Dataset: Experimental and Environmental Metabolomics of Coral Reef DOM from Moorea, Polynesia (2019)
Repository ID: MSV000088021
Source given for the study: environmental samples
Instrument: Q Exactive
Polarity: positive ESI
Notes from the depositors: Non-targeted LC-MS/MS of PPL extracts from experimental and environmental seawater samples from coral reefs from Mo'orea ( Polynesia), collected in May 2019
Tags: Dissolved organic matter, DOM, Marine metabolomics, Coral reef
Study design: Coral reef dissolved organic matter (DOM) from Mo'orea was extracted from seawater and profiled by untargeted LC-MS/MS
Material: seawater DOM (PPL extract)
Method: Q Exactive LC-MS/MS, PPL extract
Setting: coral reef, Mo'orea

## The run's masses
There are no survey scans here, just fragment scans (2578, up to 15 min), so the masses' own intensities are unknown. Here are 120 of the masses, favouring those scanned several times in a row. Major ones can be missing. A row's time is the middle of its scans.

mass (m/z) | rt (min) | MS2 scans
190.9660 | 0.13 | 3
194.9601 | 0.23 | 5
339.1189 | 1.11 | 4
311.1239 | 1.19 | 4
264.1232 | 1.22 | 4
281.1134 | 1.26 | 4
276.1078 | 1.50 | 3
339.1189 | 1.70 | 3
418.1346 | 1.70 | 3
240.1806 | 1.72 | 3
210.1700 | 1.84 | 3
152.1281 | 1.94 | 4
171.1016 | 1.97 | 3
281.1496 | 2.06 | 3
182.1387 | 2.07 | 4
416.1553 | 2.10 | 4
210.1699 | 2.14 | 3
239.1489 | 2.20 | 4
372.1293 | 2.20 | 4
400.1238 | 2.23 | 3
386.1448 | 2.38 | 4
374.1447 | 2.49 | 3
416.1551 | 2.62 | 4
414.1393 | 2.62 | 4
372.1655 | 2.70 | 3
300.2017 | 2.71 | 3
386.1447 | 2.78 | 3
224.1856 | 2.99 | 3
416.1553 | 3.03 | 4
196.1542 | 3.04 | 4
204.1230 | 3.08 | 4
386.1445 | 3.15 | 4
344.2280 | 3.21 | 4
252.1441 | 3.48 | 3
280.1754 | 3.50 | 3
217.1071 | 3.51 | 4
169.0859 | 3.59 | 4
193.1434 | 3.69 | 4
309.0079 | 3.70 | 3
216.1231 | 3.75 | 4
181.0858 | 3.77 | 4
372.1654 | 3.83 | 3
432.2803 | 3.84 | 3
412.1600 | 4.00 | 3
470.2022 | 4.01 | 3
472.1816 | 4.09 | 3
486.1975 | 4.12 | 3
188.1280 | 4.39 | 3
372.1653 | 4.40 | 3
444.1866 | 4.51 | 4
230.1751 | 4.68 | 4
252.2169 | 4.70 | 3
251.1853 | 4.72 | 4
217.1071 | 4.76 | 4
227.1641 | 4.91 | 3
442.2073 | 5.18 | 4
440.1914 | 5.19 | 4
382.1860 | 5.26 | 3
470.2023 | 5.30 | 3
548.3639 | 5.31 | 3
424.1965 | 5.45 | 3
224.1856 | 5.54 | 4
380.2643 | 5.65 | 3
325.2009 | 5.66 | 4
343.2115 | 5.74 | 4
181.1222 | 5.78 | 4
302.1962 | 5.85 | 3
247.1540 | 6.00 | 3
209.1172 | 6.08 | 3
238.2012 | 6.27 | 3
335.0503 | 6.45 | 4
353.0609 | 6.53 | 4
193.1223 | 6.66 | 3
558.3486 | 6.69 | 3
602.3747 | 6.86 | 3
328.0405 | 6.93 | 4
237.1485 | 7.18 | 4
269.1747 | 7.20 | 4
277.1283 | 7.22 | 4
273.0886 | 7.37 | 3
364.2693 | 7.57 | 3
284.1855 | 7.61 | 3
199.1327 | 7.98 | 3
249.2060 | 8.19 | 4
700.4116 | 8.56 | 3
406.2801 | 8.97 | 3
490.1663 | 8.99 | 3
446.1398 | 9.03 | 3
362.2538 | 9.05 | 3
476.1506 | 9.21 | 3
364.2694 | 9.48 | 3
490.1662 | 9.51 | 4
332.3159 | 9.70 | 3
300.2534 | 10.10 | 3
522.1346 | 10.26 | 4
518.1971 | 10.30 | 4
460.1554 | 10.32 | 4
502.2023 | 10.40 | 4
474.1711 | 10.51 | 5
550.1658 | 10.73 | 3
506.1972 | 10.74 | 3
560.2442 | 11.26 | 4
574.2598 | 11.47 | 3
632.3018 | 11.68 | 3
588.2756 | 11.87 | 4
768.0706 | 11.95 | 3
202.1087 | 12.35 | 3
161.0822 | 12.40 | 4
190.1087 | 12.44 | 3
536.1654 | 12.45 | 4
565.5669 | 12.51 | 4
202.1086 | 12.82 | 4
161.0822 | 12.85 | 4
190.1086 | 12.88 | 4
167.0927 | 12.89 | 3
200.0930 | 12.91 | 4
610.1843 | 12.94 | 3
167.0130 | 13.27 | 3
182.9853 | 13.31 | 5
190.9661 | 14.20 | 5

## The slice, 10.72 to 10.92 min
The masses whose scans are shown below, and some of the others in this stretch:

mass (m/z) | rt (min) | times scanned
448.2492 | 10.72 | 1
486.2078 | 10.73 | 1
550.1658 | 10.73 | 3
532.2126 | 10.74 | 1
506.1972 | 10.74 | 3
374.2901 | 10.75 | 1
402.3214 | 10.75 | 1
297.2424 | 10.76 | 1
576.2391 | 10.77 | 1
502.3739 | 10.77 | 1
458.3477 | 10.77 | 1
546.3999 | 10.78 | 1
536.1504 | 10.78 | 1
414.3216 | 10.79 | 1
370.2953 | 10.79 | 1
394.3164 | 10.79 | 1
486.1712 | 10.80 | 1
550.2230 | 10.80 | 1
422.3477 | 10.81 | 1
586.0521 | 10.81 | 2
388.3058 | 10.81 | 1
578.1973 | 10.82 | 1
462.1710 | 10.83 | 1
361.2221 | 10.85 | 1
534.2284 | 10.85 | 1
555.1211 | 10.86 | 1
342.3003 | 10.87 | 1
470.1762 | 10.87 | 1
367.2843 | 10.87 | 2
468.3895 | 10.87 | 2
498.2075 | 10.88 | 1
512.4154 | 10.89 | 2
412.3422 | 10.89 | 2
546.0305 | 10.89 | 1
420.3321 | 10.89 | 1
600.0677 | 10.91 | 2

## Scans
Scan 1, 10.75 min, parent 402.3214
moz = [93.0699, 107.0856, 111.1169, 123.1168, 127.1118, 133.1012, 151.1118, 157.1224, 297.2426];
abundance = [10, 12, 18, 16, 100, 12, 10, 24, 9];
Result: Ion C22H44NO5+, likely [M+NH4]+ of C22H40O5; structure open. A better scan would help confirm this. (p = 0.85).
Peaks: 297.2426 C18H33O3+ | 157.1224 C9H17O2+ | 151.1118 C10H15O+ | 133.1012 C10H13+ | 127.1118 C8H15O+ | 123.1168 C9H15+ | 111.1169 C8H15+ | 107.0856 C8H11+ | 93.0699 C7H9+

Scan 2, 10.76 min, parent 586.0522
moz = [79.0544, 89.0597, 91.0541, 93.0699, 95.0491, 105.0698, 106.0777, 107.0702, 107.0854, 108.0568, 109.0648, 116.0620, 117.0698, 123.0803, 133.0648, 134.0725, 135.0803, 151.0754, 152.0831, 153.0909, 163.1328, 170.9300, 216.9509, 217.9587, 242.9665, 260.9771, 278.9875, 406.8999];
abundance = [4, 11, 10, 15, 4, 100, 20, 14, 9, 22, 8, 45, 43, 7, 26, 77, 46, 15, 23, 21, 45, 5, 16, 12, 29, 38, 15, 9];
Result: Small ions: 163.1328 C8H19O3+, 153.0909 C9H13O2+, 151.0754 C9H11O2+, 135.0803 C9H11O+, 123.0803 C8H11O+, 117.0698 C9H9+, 109.0648 C7H9O+, 107.0854 C8H11+, 107.0702 C4H11O3+, 105.0698 C8H9+, 93.0699 C7H9+, 91.0541 C7H7+, 89.0597 C4H9O2+.

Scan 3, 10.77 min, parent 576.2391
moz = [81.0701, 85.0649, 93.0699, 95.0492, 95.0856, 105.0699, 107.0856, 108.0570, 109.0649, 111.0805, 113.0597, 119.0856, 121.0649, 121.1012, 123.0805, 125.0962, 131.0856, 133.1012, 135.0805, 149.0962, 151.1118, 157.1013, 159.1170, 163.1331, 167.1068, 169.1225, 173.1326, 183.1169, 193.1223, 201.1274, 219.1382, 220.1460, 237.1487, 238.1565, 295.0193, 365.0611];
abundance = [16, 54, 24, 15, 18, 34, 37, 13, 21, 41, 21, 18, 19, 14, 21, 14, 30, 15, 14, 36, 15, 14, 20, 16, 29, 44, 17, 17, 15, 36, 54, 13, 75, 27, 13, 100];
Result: Small ions: 173.1326 C13H17+, 169.1225 C10H17O2+, 167.1068 C10H15O2+, 163.1331 C8H19O3+, 159.1170 C12H15+, 157.1013 C12H13+, 151.1118 C10H15O+, 149.0962 C10H13O+, 135.0805 C9H11O+, 133.1012 C10H13+, 131.0856 C10H11+, 125.0962 C8H13O+, 123.0805 C8H11O+, 121.1012 C9H13+, 121.0649 C8H9O+, 119.0856 C9H11+, 113.0597 C6H9O2+, 111.0805 C7H11O+, 109.0649 C7H9O+, 107.0856 C8H11+, 105.0699 C8H9+, 95.0856 C7H11+, 95.0492 C6H7O+, 93.0699 C7H9+, 85.0649 C5H9O+, 81.0701 C6H9+.

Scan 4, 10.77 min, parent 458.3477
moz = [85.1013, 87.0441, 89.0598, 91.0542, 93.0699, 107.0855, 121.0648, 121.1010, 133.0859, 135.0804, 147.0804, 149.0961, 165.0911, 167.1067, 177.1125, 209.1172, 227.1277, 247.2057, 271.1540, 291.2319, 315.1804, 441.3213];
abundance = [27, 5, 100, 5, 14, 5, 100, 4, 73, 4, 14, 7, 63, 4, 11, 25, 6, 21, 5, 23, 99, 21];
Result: Ion C25H48NO6+, likely [M+NH4]+ of C25H44O6; structure open. (p = 1.00). Likely class: Benzene and substituted derivatives.
Candidates for C25H44O6 [M+NH4]+, with the chance of each: 28% CCCCCCC(C)(C)c1ccc(OCCOCCOCCOCCOCCO)cc1 | 14% CCCCCCCCCc1ccc(OCCOCCOCCOCCOCCO)cc1 | 58% something else
Peaks: 441.3213 C25H45O6+ | 315.1804 C16H27O6+ | 271.1540 C14H23O5+ | 247.2057 C17H27O+ | 227.1277 C12H19O4+ | 209.1172 C12H17O3+ | 167.1067 C10H15O2+ | 165.0911 C10H13O2+ | 149.0961 C10H13O+ | 147.0804 C10H11O+ | 135.0804 C9H11O+ | 121.1010 C9H13+ | 121.0648 C8H9O+ | 107.0855 C8H11+ | 93.0699 C7H9+ | 91.0542 C7H7+ | 87.0441 C4H7O2+ | 85.1013 C6H13+

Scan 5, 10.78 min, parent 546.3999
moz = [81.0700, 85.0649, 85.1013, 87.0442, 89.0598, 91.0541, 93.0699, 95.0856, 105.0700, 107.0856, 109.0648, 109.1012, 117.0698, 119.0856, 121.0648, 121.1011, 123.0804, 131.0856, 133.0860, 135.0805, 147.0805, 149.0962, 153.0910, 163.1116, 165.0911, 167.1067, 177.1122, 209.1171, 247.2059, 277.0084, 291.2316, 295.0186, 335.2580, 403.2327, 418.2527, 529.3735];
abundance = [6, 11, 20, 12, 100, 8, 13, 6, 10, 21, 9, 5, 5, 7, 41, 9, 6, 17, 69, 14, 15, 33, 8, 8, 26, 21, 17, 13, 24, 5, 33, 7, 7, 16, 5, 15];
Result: [M+NH4]+ of C29H52O8; a weak lead is CCCCCCCCCc1ccc(OCCOCCOCCOCCOCCOCCOCCO)cc1 or something close to it. (p = 0.52).
Candidates for C29H52O8 [M+NH4]+, with the chance of each: 23% CCCCCCCCCc1ccc(OCCOCCOCCOCCOCCOCCOCCO)cc1 | 11% CCCCCCC(C)(C)c1ccc(OCCOCCOCCOCCOCCOCCOCCO)cc1 | 5% CCCCCCCCCc1ccccc1OCCOCCOCCOCCOCCOCCOCCO | 4% CCC(C)CCC(CC)c1ccc(OCCOCCOCCOCCOCCOCCOCCO)cc1 | 57% something else
Peaks: 529.3735 C29H53O8+ | 403.2327 C20H35O8+ | 291.2316 C19H31O2+ | 247.2059 C17H27O+ | 209.1171 C12H17O3+ | 167.1067 C10H15O2+ | 165.0911 C10H13O2+ | 163.1116 C11H15O+ | 153.0910 C9H13O2+ | 149.0962 C10H13O+ | 147.0805 C10H11O+ | 135.0805 C9H11O+ | 131.0856 C10H11+ | 123.0804 C8H11O+ | 121.1011 C9H13+ | 121.0648 C8H9O+ | 119.0856 C9H11+ | 117.0698 C9H9+ | 109.1012 C8H13+ | 109.0648 C7H9O+ | 107.0856 C8H11+ | 105.0700 C8H9+ | 95.0856 C7H11+ | 93.0699 C7H9+ | 91.0541 C7H7+ | 87.0442 C4H7O2+ | 85.1013 C6H13+ | 85.0649 C5H9O+ | 81.0700 C6H9+

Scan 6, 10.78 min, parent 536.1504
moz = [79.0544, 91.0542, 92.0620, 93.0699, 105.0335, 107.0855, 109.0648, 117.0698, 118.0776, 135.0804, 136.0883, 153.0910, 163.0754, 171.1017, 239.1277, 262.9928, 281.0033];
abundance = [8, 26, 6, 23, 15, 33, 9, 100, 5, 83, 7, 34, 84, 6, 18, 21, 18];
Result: Formula candidates: C19H32NNaO13P+ 0.14. Small ions: 171.1017 C9H15O3+, 153.0910 C9H13O2+, 135.0804 C9H11O+, 117.0698 C9H9+, 109.0648 C7H9O+, 107.0855 C8H11+, 93.0699 C7H9+, 91.0542 C7H7+, 79.0544 C6H7+. Possible markers: 91.0542 (benzyl or tropylium).

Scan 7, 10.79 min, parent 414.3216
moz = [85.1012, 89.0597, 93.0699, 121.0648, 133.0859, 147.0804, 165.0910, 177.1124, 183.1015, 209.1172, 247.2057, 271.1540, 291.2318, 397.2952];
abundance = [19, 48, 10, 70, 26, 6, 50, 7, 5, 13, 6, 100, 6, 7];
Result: Ion C23H44NO5+, likely [M+NH4]+ of C23H40O5; structure open. (p = 1.00).
Peaks: 397.2952 C23H41O5+ | 271.1540 C14H23O5+ | 209.1172 C12H17O3+ | 183.1015 C10H15O3+ | 165.0910 C10H13O2+ | 147.0804 C10H11O+ | 121.0648 C8H9O+ | 93.0699 C7H9+ | 85.1012 C6H13+

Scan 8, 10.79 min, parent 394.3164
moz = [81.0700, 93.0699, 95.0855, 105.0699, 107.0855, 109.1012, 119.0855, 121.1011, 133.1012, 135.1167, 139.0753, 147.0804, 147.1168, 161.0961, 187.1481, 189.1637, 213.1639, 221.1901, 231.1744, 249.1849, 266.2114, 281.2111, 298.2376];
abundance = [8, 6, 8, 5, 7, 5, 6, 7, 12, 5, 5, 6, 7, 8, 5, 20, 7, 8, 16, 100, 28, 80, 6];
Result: Ion formula probably C20H44NO6+. A better scan would help confirm this.

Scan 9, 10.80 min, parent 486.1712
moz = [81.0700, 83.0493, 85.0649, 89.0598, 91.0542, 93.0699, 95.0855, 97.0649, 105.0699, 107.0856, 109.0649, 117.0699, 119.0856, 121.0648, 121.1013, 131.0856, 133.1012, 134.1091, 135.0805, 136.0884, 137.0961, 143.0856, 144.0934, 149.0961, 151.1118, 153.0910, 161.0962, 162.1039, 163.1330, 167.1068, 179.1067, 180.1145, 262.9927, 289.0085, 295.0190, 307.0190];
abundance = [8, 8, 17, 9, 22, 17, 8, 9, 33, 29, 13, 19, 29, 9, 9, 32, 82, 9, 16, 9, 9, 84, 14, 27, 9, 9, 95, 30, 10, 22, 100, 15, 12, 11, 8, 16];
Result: [M+H]+ of C24H25ClFN5O3; a weak lead is Canertinib, C=CC(=O)Nc1cc2c(Nc3ccc(F)c(Cl)c3)ncnc2cc1OCCCN1CCOCC1 or something close to it. This spectrum alone may not be enough to confirm it. (p = 0.52).
Candidates for C24H25ClFN5O3 [M+H]+, with the chance of each: 42% Canertinib, C=CC(=O)Nc1cc2c(Nc3ccc(F)c(Cl)c3)ncnc2cc1OCCCN1CCOCC1 | 58% something else
Peaks: 163.1330 C8H19O3+ | 161.0962 C11H13O+ | 151.1118 C10H15O+ | 149.0961 C10H13O+ | 144.0934 C6H11FN3+ | 143.0856 C11H11+ | 137.0961 C9H13O+ | 135.0805 C9H11O+ | 134.1091 C5H13FN3+ | 133.1012 C10H13+ | 131.0856 C10H11+ | 121.1013 C9H13+ | 121.0648 C8H9O+ | 119.0856 C9H11+ | 117.0699 C9H9+ | 109.0649 C7H9O+ | 107.0856 C8H11+ | 105.0699 C8H9+ | 97.0649 C6H9O+ | 95.0855 C7H11+ | 93.0699 C7H9+ | 91.0542 C7H7+ | 85.0649 C5H9O+ | 83.0493 C5H7O+ | 81.0700 C6H9+

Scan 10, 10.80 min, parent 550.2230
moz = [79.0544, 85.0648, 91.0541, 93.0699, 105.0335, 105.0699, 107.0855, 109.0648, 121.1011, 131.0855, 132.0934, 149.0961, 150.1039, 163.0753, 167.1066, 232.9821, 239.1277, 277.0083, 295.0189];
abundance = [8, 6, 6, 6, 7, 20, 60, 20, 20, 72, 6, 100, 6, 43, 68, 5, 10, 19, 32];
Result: Small ions: 149.0961 C10H13O+, 131.0855 C10H11+, 121.1011 C9H13+, 109.0648 C7H9O+, 107.0855 C8H11+, 105.0699 C8H9+, 93.0699 C7H9+, 91.0541 C7H7+, 85.0648 C5H9O+, 79.0544 C6H7+.

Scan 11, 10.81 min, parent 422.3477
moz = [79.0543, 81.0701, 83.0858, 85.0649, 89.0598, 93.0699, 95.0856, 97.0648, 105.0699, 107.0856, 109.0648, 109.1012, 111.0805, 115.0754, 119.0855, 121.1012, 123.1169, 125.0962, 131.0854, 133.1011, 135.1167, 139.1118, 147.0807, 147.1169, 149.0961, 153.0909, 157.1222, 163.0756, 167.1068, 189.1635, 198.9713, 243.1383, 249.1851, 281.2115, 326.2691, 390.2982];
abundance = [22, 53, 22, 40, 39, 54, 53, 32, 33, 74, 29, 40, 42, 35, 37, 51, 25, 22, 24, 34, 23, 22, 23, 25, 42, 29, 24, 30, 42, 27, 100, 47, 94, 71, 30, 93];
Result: Ion formula probably C22H48NO6+. A better scan would help confirm this. (p = 0.77).
Peaks: 326.2691 C19H36NO3+ | 189.1635 C14H21+ | 167.1068 C10H15O2+ | 163.0756 C10H11O2+ | 157.1222 C9H17O2+ | 153.0909 C9H13O2+ | 149.0961 C10H13O+ | 147.1169 C11H15+ | 147.0807 C10H11O+ | 139.1118 C9H15O+ | 135.1167 C10H15+ | 133.1011 C10H13+ | 131.0854 C10H11+ | 125.0962 C8H13O+ | 123.1169 C9H15+ | 121.1012 C9H13+ | 119.0855 C9H11+ | 115.0754 C6H11O2+ | 111.0805 C7H11O+ | 109.1012 C8H13+ | 109.0648 C7H9O+ | 107.0856 C8H11+ | 105.0699 C8H9+ | 97.0648 C6H9O+ | 95.0856 C7H11+ | 93.0699 C7H9+ | 85.0649 C5H9O+ | 83.0858 C6H11+ | 81.0701 C6H9+ | 79.0543 C6H7+

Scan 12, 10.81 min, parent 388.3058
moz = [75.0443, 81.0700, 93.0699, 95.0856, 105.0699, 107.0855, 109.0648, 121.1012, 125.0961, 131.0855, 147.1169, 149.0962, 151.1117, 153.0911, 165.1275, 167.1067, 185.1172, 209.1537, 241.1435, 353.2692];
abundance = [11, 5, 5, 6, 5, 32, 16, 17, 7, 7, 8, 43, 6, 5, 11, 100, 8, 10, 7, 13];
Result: Ion C21H42NO5+, likely [M+NH4]+ of C21H38O5; structure open. (p = 0.85).
Peaks: 353.2692 C21H37O4+ | 209.1537 C13H21O2+ | 185.1172 C10H17O3+ | 167.1067 C10H15O2+ | 165.1275 C11H17O+ | 153.0911 C9H13O2+ | 151.1117 C10H15O+ | 149.0962 C10H13O+ | 147.1169 C11H15+ | 131.0855 C10H11+ | 125.0961 C8H13O+ | 121.1012 C9H13+ | 109.0648 C7H9O+ | 107.0855 C8H11+ | 105.0699 C8H9+ | 95.0856 C7H11+ | 93.0699 C7H9+ | 81.0700 C6H9+ | 75.0443 C3H7O2+

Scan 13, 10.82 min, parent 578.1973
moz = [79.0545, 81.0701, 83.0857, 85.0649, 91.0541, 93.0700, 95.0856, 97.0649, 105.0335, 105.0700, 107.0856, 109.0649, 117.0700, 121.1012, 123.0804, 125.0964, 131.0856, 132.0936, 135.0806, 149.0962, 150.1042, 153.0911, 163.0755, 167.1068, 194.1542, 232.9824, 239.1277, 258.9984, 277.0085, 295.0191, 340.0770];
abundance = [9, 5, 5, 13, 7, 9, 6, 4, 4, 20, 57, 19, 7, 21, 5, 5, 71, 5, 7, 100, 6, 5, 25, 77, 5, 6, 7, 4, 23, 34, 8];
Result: Formula candidates: C22H38NNaO13P+ 0.25. Small ions: 167.1068 C10H15O2+, 149.0962 C10H13O+, 135.0806 C9H11O+, 131.0856 C10H11+, 121.1012 C9H13+, 117.0700 C9H9+, 109.0649 C7H9O+, 107.0856 C8H11+, 105.0700 C8H9+, 95.0856 C7H11+, 93.0700 C7H9+, 91.0541 C7H7+, 85.0649 C5H9O+, 79.0545 C6H7+.

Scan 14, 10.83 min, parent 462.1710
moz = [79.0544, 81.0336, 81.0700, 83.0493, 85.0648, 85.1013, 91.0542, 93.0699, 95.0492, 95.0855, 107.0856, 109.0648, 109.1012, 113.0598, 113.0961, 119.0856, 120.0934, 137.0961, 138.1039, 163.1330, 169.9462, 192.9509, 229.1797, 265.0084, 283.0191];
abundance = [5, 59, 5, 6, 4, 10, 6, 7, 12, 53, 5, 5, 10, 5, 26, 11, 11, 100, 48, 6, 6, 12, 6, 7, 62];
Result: Small ions: 163.1330 C8H19O3+, 137.0961 C9H13O+, 119.0856 C9H11+, 113.0961 C7H13O+, 113.0598 C6H9O2+, 109.1012 C8H13+, 109.0648 C7H9O+, 95.0855 C7H11+, 95.0492 C6H7O+, 93.0699 C7H9+, 91.0542 C7H7+, 85.1013 C6H13+, 83.0493 C5H7O+, 81.0336 C5H5O+, 79.0544 C6H7+.

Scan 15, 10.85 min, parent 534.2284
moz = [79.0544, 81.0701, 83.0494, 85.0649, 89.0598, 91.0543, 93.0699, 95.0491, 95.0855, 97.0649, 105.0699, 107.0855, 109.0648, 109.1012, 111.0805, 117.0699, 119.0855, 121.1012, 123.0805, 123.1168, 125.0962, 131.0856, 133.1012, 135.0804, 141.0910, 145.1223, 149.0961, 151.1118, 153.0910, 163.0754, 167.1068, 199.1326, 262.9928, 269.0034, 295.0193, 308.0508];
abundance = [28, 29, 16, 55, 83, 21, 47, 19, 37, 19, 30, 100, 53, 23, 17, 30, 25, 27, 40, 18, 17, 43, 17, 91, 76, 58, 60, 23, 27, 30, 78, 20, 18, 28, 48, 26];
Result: Formula candidates: C34H32NO5+ 0.26. Small ions: 167.1068 C10H15O2+, 153.0910 C9H13O2+, 151.1118 C10H15O+, 149.0961 C10H13O+, 145.1223 C8H17O2+, 141.0910 C8H13O2+, 135.0804 C9H11O+, 133.1012 C10H13+, 131.0856 C10H11+, 125.0962 C8H13O+, 123.1168 C9H15+, 123.0805 C8H11O+, 121.1012 C9H13+, 119.0855 C9H11+, 117.0699 C9H9+, 111.0805 C7H11O+, 109.1012 C8H13+, 109.0648 C7H9O+, 107.0855 C8H11+, 105.0699 C8H9+, 97.0649 C6H9O+, 95.0855 C7H11+, 95.0491 C6H7O+, 93.0699 C7H9+, 91.0543 C7H7+, 89.0598 C4H9O2+, 85.0649 C5H9O+, 83.0494 C5H7O+, 81.0701 C6H9+, 79.0544 C6H7+. Possible markers: 91.0543 (benzyl or tropylium), 89.0598 (polyethylene glycol unit).

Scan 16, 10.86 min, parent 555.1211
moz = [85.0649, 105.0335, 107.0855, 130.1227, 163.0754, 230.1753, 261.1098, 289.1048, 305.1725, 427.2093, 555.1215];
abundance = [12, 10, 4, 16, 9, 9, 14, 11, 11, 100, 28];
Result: Small ions: 130.1227 C7H16NO+, 85.0649 C5H9O+.

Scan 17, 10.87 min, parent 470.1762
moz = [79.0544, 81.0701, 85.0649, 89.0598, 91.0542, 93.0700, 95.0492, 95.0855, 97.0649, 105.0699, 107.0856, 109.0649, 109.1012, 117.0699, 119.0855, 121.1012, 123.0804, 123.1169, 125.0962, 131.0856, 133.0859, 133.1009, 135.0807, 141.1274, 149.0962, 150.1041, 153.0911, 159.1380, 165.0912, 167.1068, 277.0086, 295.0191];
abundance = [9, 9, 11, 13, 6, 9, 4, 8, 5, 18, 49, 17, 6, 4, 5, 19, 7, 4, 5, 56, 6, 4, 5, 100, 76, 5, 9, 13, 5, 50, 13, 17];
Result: Formula candidates: C20H28N3O10+ 0.12. Small ions: 167.1068 C10H15O2+, 159.1380 C9H19O2+, 153.0911 C9H13O2+, 149.0962 C10H13O+, 141.1274 C9H17O+, 135.0807 C9H11O+, 133.0859 C6H13O3+, 131.0856 C10H11+, 123.0804 C8H11O+, 121.1012 C9H13+, 119.0855 C9H11+, 109.1012 C8H13+, 109.0649 C7H9O+, 107.0856 C8H11+, 105.0699 C8H9+, 95.0855 C7H11+, 93.0700 C7H9+, 91.0542 C7H7+, 89.0598 C4H9O2+, 85.0649 C5H9O+, 81.0701 C6H9+, 79.0544 C6H7+.

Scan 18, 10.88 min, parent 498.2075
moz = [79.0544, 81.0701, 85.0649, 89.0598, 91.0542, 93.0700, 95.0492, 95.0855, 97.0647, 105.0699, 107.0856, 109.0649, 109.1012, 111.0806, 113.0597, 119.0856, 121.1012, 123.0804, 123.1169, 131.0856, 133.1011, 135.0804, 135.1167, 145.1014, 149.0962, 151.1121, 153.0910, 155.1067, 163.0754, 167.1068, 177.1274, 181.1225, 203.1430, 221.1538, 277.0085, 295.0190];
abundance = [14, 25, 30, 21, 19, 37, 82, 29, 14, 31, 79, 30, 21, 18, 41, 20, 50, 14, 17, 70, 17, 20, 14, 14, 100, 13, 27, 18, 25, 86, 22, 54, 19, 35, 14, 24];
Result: Formula candidates: C22H32N3O10+ 0.09. Small ions: 167.1068 C10H15O2+, 155.1067 C9H15O2+, 153.0910 C9H13O2+, 151.1121 C10H15O+, 149.0962 C10H13O+, 145.1014 C11H13+, 135.1167 C10H15+, 135.0804 C9H11O+, 133.1011 C10H13+, 131.0856 C10H11+, 123.1169 C9H15+, 123.0804 C8H11O+, 121.1012 C9H13+, 119.0856 C9H11+, 113.0597 C6H9O2+, 111.0806 C7H11O+, 109.1012 C8H13+, 109.0649 C7H9O+, 107.0856 C8H11+, 105.0699 C8H9+, 97.0647 C6H9O+, 95.0855 C7H11+, 95.0492 C6H7O+, 93.0700 C7H9+, 91.0542 C7H7+, 89.0598 C4H9O2+, 85.0649 C5H9O+, 81.0701 C6H9+, 79.0544 C6H7+. Possible markers: 91.0542 (benzyl or tropylium), 89.0598 (polyethylene glycol unit).

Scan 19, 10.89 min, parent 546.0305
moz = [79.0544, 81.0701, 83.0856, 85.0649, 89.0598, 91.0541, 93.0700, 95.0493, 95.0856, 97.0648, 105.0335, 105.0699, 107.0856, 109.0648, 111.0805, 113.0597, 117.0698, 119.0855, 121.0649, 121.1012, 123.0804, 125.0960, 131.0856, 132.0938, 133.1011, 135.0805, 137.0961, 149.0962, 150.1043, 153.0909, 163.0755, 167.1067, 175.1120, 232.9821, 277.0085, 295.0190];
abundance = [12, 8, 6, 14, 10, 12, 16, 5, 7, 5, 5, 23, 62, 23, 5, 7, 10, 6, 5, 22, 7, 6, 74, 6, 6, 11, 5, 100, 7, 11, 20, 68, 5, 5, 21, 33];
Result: Small ions: 167.1067 C10H15O2+, 149.0962 C10H13O+, 135.0805 C9H11O+, 133.1011 C10H13+, 131.0856 C10H11+, 125.0960 C8H13O+, 123.0804 C8H11O+, 121.1012 C9H13+, 121.0649 C8H9O+, 119.0855 C9H11+, 117.0698 C9H9+, 113.0597 C6H9O2+, 111.0805 C7H11O+, 109.0648 C7H9O+, 107.0856 C8H11+, 105.0699 C8H9+, 95.0856 C7H11+, 95.0493 C6H7O+, 93.0700 C7H9+, 91.0541 C7H7+, 89.0598 C4H9O2+, 85.0649 C5H9O+, 83.0856 C6H11+, 81.0701 C6H9+, 79.0544 C6H7+.

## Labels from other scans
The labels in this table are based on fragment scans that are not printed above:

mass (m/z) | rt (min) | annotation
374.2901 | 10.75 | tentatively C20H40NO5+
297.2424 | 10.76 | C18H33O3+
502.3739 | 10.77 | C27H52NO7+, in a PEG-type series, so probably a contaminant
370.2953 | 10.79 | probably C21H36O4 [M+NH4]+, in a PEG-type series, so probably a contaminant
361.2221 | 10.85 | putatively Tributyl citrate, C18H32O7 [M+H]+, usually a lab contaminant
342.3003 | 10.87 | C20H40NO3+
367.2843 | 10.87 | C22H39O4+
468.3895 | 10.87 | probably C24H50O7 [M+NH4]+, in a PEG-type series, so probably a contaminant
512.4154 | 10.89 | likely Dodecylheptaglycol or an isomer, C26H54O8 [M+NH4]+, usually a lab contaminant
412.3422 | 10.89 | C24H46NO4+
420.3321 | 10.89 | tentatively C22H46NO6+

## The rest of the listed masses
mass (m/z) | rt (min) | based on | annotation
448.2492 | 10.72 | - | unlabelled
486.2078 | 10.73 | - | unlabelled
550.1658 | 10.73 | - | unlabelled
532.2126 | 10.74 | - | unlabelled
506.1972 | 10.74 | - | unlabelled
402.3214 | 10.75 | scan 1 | probably C22H40O5 [M+NH4]+
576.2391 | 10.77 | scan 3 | unlabelled
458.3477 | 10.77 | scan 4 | probably C25H44O6 [M+NH4]+, in a PEG-type series, so probably a contaminant
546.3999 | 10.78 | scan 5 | tentatively CCCCCCCCCc1ccc(OCCOCCOCCOCCOCCOCCOCCO)cc1 or an isomer, C29H52O8 [M+NH4]+, usually a lab contaminant
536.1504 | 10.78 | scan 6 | unlabelled
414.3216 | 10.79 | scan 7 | probably C23H40O5 [M+NH4]+, in a PEG-type series, so probably a contaminant
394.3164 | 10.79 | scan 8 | tentatively C20H44NO6+
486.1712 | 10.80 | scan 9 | tentatively Canertinib or an isomer, C24H25ClFN5O3 [M+H]+
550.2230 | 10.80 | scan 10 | unlabelled
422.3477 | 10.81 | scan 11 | tentatively C22H48NO6+
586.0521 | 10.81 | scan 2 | unlabelled
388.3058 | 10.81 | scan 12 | probably C21H38O5 [M+NH4]+
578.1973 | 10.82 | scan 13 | unlabelled
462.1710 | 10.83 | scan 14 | unlabelled
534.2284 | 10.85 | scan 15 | unlabelled
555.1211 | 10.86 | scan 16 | unlabelled
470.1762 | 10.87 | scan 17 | unlabelled
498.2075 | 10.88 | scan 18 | unlabelled
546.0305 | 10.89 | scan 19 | unlabelled
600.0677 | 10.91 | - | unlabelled